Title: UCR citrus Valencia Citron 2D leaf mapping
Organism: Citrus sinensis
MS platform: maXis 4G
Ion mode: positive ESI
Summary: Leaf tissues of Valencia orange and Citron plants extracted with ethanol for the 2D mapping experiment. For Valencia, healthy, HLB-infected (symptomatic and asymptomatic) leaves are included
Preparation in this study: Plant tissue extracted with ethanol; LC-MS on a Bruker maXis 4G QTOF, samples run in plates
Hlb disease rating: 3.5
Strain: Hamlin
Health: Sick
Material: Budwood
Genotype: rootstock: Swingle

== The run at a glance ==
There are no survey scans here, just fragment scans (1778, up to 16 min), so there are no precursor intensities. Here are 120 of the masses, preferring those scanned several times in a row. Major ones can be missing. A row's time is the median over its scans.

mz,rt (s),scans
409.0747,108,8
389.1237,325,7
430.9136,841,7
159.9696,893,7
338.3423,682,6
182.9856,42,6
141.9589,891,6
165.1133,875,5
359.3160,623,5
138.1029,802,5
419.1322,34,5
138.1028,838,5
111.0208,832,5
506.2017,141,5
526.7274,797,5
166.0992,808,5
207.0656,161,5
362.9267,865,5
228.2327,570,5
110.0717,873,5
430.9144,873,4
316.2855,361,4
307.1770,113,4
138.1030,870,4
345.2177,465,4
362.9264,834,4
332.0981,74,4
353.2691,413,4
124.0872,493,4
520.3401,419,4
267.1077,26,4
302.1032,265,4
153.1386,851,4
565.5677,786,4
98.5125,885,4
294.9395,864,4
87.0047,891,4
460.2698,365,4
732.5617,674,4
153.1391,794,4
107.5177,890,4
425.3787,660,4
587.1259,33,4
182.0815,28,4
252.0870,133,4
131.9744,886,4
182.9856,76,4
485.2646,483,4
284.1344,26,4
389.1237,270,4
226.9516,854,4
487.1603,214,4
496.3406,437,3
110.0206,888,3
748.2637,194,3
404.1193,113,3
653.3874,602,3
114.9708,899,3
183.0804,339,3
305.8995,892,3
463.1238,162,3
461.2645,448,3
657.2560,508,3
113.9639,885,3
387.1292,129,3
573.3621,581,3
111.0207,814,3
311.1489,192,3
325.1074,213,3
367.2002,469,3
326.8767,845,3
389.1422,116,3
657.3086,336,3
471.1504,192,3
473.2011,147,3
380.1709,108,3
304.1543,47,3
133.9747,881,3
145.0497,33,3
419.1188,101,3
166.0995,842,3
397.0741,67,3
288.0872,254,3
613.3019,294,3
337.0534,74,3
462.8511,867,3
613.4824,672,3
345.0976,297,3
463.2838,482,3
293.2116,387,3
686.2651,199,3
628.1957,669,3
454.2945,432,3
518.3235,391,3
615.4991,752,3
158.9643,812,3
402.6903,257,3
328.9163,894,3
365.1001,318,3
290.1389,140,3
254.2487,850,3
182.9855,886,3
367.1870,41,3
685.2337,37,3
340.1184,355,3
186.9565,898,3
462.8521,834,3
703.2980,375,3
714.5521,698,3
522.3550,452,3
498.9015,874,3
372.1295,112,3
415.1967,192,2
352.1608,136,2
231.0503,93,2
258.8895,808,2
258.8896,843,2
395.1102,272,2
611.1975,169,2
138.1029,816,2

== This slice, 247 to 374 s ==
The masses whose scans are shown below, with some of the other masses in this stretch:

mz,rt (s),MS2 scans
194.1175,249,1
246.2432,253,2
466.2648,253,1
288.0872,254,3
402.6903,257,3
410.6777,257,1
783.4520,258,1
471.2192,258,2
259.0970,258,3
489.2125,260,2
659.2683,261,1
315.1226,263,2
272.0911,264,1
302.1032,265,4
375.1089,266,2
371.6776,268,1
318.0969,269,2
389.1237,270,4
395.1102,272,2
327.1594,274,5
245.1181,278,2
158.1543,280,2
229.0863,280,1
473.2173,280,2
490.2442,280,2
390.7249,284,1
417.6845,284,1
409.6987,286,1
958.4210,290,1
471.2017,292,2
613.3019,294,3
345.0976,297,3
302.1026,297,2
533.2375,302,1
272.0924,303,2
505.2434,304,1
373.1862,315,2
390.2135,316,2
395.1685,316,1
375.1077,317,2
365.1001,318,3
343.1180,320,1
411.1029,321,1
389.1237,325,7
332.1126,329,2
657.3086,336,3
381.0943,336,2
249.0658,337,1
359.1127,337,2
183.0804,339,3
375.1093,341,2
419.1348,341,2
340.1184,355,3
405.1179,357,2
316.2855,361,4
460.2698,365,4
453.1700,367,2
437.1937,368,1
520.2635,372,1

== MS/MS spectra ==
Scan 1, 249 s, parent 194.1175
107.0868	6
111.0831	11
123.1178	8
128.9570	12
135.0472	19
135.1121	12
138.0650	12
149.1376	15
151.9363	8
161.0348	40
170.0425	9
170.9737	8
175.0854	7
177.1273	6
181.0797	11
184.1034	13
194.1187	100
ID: Best ion formula, uncertain: C11H16NO2+. The call may need more than this one scan.

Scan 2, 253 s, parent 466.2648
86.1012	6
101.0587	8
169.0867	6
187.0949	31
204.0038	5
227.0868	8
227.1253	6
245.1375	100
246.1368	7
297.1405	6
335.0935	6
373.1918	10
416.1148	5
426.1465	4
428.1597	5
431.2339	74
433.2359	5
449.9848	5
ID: C21H40NO10+; most likely C21H36O10 as [M+NH4]+. No structure assigned. This ion alone may not settle the call.
Annotated peaks:
- 101.0587 C5H9O2+
- 169.0867 C9H13O3+
- 187.0949 C9H15O4+
- 227.0868 C18H11+
- 245.1375 C12H21O5+

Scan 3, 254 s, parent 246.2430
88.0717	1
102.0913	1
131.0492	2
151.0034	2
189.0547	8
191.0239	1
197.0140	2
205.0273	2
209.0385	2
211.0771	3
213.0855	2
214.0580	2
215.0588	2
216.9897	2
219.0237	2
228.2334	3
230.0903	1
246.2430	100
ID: Composition C14H32NO2+; not identified further. A better scan would help confirm this.

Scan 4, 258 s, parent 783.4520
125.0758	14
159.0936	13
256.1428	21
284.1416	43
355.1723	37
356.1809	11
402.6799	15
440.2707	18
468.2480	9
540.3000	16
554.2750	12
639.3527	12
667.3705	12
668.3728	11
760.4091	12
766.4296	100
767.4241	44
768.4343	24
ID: Best ion formula, uncertain: C38H59N10O8+. This ion alone may not settle the call.
Annotated peaks:
- 668.3728 C34H50N7O7+
- 766.4296 C38H56N9O8+ (NH3 lost)
- 767.4241 C37H55N10O8+ (CH4 lost)

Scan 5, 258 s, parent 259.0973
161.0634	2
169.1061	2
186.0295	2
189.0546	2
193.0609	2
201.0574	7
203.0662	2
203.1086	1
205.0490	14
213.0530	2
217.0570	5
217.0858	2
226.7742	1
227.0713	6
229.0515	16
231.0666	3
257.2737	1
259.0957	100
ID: Composition C15H15O4+; not identified further.

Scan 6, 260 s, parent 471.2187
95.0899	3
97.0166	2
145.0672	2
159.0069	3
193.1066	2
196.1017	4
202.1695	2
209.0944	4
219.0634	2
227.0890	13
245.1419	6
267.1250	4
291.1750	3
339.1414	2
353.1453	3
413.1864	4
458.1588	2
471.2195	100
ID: Appears at about the same time as scan 2, and the two masses fit one molecule, C21H36O10, as [M+NH4]+ there and [M+Na]+ here. So this ion is probably C21H36NaO10+.
Annotated peaks:
- 193.1066 C8H17O5+
- 227.0890 C9H16NaO5+
- 339.1414 C15H24NaO7+
- 353.1453 C14H25O10+
- 471.2195 C21H36NaO10+ precursor

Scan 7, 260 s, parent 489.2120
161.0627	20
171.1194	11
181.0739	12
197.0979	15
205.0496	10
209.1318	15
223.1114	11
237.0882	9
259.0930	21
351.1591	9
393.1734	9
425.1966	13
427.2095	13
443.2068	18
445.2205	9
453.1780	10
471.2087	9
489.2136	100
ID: Best ion formula, uncertain: C26H33O9+.

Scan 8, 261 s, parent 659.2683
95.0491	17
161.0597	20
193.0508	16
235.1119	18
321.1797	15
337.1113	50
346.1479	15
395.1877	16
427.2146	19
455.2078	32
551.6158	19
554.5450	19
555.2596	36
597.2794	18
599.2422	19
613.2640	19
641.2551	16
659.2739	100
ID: Neutral losses: H2O to 641.2551, CH2O2 to 613.2640. Formula candidates: C29H43N2O15+ 0.20. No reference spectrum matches.

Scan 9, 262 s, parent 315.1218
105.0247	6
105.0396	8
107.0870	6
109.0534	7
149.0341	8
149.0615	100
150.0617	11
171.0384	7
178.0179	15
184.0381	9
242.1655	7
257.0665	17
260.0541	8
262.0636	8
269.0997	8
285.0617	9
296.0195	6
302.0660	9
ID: Composition C18H19O5+; not identified further. A better scan would help confirm this. Much of the strong signal is not assigned to this ion.

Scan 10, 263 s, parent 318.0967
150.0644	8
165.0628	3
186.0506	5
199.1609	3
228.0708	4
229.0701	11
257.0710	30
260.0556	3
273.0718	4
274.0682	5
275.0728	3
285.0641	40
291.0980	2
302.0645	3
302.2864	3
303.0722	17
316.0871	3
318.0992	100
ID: C16H16NO6+; most likely C16H15NO6 as [M+H]+. No structure assigned. Class: Quinolines and derivatives.
Annotated peaks:
- 229.0701 C10H13O6+ (C6H3N lost)
- 260.0556 C13H10NO5+ (C3H6O lost)
- 274.0682 C14H12NO5+ (C2H4O lost)
- 302.0645 C15H12NO6+ (CH4 lost)
- 318.0992 C16H16NO6+ precursor

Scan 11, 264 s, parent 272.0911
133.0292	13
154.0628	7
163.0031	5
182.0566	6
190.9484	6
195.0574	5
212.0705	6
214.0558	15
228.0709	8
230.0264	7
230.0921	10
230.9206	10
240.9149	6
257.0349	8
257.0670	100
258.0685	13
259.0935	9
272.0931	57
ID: C15H14NO4+; most likely C15H13NO4 as [M+H]+. No structure assigned. A better scan would help confirm this.
Annotated peaks:
- 133.0292 C8H5O2+
- 212.0705 C13H10NO2+ (C2H4O2 lost)
- 272.0931 C15H14NO4+ precursor

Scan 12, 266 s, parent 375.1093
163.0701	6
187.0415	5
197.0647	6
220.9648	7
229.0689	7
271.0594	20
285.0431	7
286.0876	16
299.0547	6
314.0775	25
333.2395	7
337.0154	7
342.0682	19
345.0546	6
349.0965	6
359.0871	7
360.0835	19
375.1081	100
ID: Best ion formula, uncertain: C19H19O8+. A better scan would help confirm this.

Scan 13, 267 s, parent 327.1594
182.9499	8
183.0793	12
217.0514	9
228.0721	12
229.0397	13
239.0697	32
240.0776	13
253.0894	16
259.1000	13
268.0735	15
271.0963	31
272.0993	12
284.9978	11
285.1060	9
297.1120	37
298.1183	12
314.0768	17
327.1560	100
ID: C20H23O4+; most likely C20H22O4 as [M+H]+. No structure assigned.

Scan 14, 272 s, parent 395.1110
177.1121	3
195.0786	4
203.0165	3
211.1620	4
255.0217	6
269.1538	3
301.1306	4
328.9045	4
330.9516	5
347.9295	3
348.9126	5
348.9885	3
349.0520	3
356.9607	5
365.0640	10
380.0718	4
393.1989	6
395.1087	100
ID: Best ion formula, uncertain: C20H20NaO7+. A better scan would help confirm this.

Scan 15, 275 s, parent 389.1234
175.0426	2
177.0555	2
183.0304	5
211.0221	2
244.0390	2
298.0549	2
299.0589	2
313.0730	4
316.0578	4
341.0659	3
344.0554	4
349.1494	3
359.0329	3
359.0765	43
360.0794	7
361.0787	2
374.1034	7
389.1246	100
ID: C20H21O8+; most likely C20H20O8 as [M+H]+. No structure assigned. A better scan would help confirm this.
Structure candidates for C20H20O8 [M+H]+, most likely first:
- 0.15 4'-hydroxy-3',5,6,7,8-pentamethoxyflavone, COc1cc(-c2cc(=O)c3c(OC)c(OC)c(OC)c(OC)c3o2)ccc1O
- 0.09 3'-Demethylnobiletin, COc1ccc(-c2cc(=O)c3c(OC)c(OC)c(OC)c(OC)c3o2)cc1O
- 0.76 not listed
Annotated peaks:
- 177.0555 C10H9O3+
- 211.0221 C9H7O6+
- 313.0730 C17H13O6+ (C3H8O2 lost)
- 341.0659 C18H13O7+
- 359.0765 C18H15O8+ (C2H6 lost)
- 389.1246 C20H21O8+ precursor

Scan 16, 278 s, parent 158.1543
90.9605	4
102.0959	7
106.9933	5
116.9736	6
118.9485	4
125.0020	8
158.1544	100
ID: Composition C9H20NO+; not identified further. A better scan would help confirm this.

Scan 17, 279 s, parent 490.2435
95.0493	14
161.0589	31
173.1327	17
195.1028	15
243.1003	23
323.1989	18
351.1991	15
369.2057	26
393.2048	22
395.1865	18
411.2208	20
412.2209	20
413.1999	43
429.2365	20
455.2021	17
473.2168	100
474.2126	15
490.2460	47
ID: Best ion formula, uncertain: C26H36NO8+.
Structure candidates for C26H32O8 [M+NH4]+, most likely first:
- 0.12 Terretonin A, C=C1CC2C3(C)CCC(=O)C(C)(C)C3=C(O)C(=O)C2(C)C2C(=O)OC(C)(C(=O)OC)C(=O)C12C
- 0.10 CC1(C)OC2CC(=O)OCC23C1CC(O)C1(C)C3CCC2(C)C(c3ccoc3)OC(=O)C3OC321
- 0.04 COC(=O)C1(C)CC2C(C)=C3CC(=O)OC(C)(C)C3=CCC2(C)C23C(=O)OC(OC(C)C2=O)C13
- 0.74 not listed
Annotated peaks:
- 95.0493 C6H7O+
- 161.0589 C10H9O2+
- 173.1327 C13H17+
- 195.1028 C11H15O3+
- 243.1003 C15H15O3+
- 323.1989 C22H27O2+
- 351.1991 C16H31O8+
- 369.2057 C23H29O4+
- 393.2048 C25H29O4+
- 395.1865 C24H27O5+
- 455.2021 C26H31O7+ (H2O + NH3 lost)
- 473.2168 C26H33O8+ (NH3 lost)
- 474.2126 C25H32NO8+ (CH4 lost)
- 490.2460 C26H36NO8+ precursor

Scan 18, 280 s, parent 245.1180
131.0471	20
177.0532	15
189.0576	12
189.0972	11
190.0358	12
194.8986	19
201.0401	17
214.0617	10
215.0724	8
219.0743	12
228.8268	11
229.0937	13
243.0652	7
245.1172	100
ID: Best ion formula, uncertain: C15H17O3+. A better scan would help confirm this.

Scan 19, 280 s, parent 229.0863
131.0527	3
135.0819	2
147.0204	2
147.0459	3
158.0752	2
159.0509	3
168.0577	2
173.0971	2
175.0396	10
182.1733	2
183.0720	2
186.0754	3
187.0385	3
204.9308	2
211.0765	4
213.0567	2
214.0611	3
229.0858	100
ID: Composition C14H13O3+; not identified further.

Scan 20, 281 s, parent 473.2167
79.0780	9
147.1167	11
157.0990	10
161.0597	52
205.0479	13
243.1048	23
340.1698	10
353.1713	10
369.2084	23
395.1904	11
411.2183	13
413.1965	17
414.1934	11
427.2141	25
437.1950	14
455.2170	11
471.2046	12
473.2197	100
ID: Best ion formula, uncertain: C26H33O8+.
Structure candidates for C26H32O8 [M+H]+, most likely first:
- 0.11 CC1(C)OC2CC(=O)OCC23C1CC(O)C1(C)C3CCC2(C)C(c3ccoc3)OC(=O)C3OC321
- 0.05 Isoobacunoic acid, CC1(C)OC(CC(=O)O)C2(C)C1CC(=O)C1(C)C2CCC2(C)C(c3ccoc3)OC(=O)C3OC321
- 0.84 not listed
Annotated peaks:
- 147.1167 C11H15+
- 161.0597 C10H9O2+
- 205.0479 C11H9O4+
- 353.1713 C22H25O4+
- 369.2084 C23H29O4+
- 411.2183 C25H31O5+ (CH2O3 lost)
- 413.1965 C24H29O6+ (C2H4O2 lost)
- 427.2141 C25H31O6+ (CH2O2 lost)
- 437.1950 C26H29O6+ (2 H2O lost)
- 473.2197 C26H33O8+ precursor

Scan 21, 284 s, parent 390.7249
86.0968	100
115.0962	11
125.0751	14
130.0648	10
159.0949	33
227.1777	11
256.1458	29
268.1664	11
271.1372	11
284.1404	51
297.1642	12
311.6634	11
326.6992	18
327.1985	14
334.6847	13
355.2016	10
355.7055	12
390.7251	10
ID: By mass alone: 130.0648 C9H8N+, 86.0968 C5H12N+. Commonly read as 86.0968 (leucine or isoleucine immonium), though other structures fit. No confident formula. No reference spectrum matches.

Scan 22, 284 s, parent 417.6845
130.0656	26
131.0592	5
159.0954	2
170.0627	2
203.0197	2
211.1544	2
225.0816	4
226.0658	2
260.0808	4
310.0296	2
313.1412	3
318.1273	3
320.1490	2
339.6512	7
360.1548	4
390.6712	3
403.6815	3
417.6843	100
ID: Neutral losses: HCN to 390.6712. By mass alone: 130.0656 C9H8N+. Commonly read as 130.0656 (indole methylene), though other structures fit. No confident formula. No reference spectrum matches.

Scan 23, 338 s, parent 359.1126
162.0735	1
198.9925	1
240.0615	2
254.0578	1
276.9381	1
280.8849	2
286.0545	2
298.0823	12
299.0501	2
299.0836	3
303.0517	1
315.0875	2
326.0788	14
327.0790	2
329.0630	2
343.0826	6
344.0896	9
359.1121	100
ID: C19H19O7+; most likely C19H18O7 as [M+H]+. No structure assigned. Class: Flavonoids.
Structure candidates for C19H18O7 [M+H]+, most likely first:
- 0.24 COc1cc(OC)c2c(=O)c(O)c(-c3ccc(OC)c(OC)c3)oc2c1
- 0.05 8-hydroxy-3-methoxy-2-(3,4,5-trimethoxyphenyl)chromen-4-one, COc1cc(-c2oc3c(O)cccc3c(=O)c2OC)cc(OC)c1OC
- 0.71 not listed
Annotated peaks:
- 303.0517 C15H11O7+ (C4H8 lost)
- 315.0875 C17H15O6+ (C2H4O lost)
- 329.0630 C17H13O7+ (C2H6 lost)
- 343.0826 C18H15O7+ (CH4 lost)
- 359.1121 C19H19O7+ precursor

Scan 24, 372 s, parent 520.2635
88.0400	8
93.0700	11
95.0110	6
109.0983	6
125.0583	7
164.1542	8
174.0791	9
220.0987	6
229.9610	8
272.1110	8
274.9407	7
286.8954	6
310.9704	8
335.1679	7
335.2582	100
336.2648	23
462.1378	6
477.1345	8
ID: Tentatively the lipid LPS 18:3 (C24H42NO9P, [M+H]+). A better scan would help confirm this.
Annotated peaks:
- 88.0400 C3H6NO2+
- 93.0700 C7H9+
- 125.0583 C7H9O2+
- 272.1110 C12H18NO6+
- 335.2582 C21H35O3+
- 336.2648 C17H39NO3P+

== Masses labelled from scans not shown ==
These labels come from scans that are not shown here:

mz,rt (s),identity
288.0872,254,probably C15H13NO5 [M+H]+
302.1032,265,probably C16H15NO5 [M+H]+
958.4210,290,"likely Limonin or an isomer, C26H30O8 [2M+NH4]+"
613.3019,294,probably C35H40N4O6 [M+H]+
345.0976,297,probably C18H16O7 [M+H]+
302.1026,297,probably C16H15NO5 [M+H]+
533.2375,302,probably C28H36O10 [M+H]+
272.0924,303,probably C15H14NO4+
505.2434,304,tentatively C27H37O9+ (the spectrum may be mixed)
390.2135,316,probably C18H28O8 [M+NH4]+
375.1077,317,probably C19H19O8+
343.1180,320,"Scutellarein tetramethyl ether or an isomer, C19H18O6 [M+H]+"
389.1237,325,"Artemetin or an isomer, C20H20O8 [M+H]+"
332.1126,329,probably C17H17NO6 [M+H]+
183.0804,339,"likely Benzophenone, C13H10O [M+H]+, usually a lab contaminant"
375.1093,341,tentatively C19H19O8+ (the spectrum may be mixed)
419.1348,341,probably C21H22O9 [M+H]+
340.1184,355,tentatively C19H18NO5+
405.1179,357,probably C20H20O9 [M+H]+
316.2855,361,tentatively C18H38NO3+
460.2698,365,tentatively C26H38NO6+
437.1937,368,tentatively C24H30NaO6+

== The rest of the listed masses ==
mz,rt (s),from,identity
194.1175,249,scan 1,tentatively C11H16NO2+
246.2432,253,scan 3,probably C14H32NO2+
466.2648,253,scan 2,probably C21H36O10 [M+NH4]+
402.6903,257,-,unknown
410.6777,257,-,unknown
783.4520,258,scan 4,tentatively C38H59N10O8+
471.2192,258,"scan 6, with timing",probably [M+Na]+ of the molecule that gives 466.2648 (C21H36O10)
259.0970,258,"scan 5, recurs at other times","probably C15H15O4+ (perhaps background, or a peak's tail)"
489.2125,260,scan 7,tentatively C26H33O9+
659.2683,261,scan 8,unknown
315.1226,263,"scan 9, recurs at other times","probably C18H19O5+ (the spectrum may be mixed) (perhaps background, or a peak's tail)"
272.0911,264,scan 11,probably C15H13NO4 [M+H]+
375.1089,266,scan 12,tentatively C19H19O8+
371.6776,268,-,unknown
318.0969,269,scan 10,probably C16H15NO6 [M+H]+
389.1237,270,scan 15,probably C20H20O8 [M+H]+
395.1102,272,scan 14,tentatively C20H20NaO7+
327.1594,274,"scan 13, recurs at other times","probably C20H22O4 [M+H]+ (perhaps background, or a peak's tail)"
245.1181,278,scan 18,tentatively C15H17O3+
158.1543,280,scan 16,probably C9H20NO+
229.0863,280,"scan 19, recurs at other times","probably C14H13O3+ (perhaps background, or a peak's tail)"
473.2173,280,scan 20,tentatively C26H33O8+
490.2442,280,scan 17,tentatively C26H36NO8+
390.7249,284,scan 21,unknown
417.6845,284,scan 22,unknown
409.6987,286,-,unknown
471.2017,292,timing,probably [M+H]+ of the molecule that gives 958.4210 (likely Limonin or an isomer)
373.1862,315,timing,probably [M+H]+ of the molecule that gives 390.2135 (C18H28O8)
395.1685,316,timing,probably [M+Na]+ of the molecule that gives 390.2135 (C18H28O8)
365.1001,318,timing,probably [M+Na]+ of the molecule that gives 343.1180 (Scutellarein tetramethyl ether or an isomer)
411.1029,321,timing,probably [M+Na]+ of the molecule that gives 389.1237 (Artemetin or an isomer)
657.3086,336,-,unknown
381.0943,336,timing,probably [M+Na]+ of the molecule that gives 359.1127 (C19H18O7)
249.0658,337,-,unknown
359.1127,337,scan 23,probably C19H18O7 [M+H]+
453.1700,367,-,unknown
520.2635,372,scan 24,"tentatively LPS 18:3, C24H42NO9P [M+H]+"

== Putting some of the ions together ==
- At 253 s, 2 masses probably come from one molecule, C21H36O10: 466.2648 [M+NH4]+ and 471.2192 [M+Na]+.
- At 290 s, 2 masses probably come from one molecule, likely Limonin or an isomer (C26H30O8): 958.4210 [2M+NH4]+ and 471.2017 [M+H]+.
- At 316 s, 3 masses probably come from one molecule, C18H28O8: 390.2135 [M+NH4]+, 373.1862 [M+H]+ and 395.1685 [M+Na]+.
- At 320 s, 2 masses probably come from one molecule, Scutellarein tetramethyl ether or an isomer (C19H18O6): 343.1180 [M+H]+ and 365.1001 [M+Na]+.
- At 325 s, 2 masses probably come from one molecule, Artemetin or an isomer (C20H20O8): 389.1237 [M+H]+ and 411.1029 [M+Na]+.
- At 337 s, 2 masses probably come from one molecule, C19H18O7: 359.1127 [M+H]+ and 381.0943 [M+Na]+.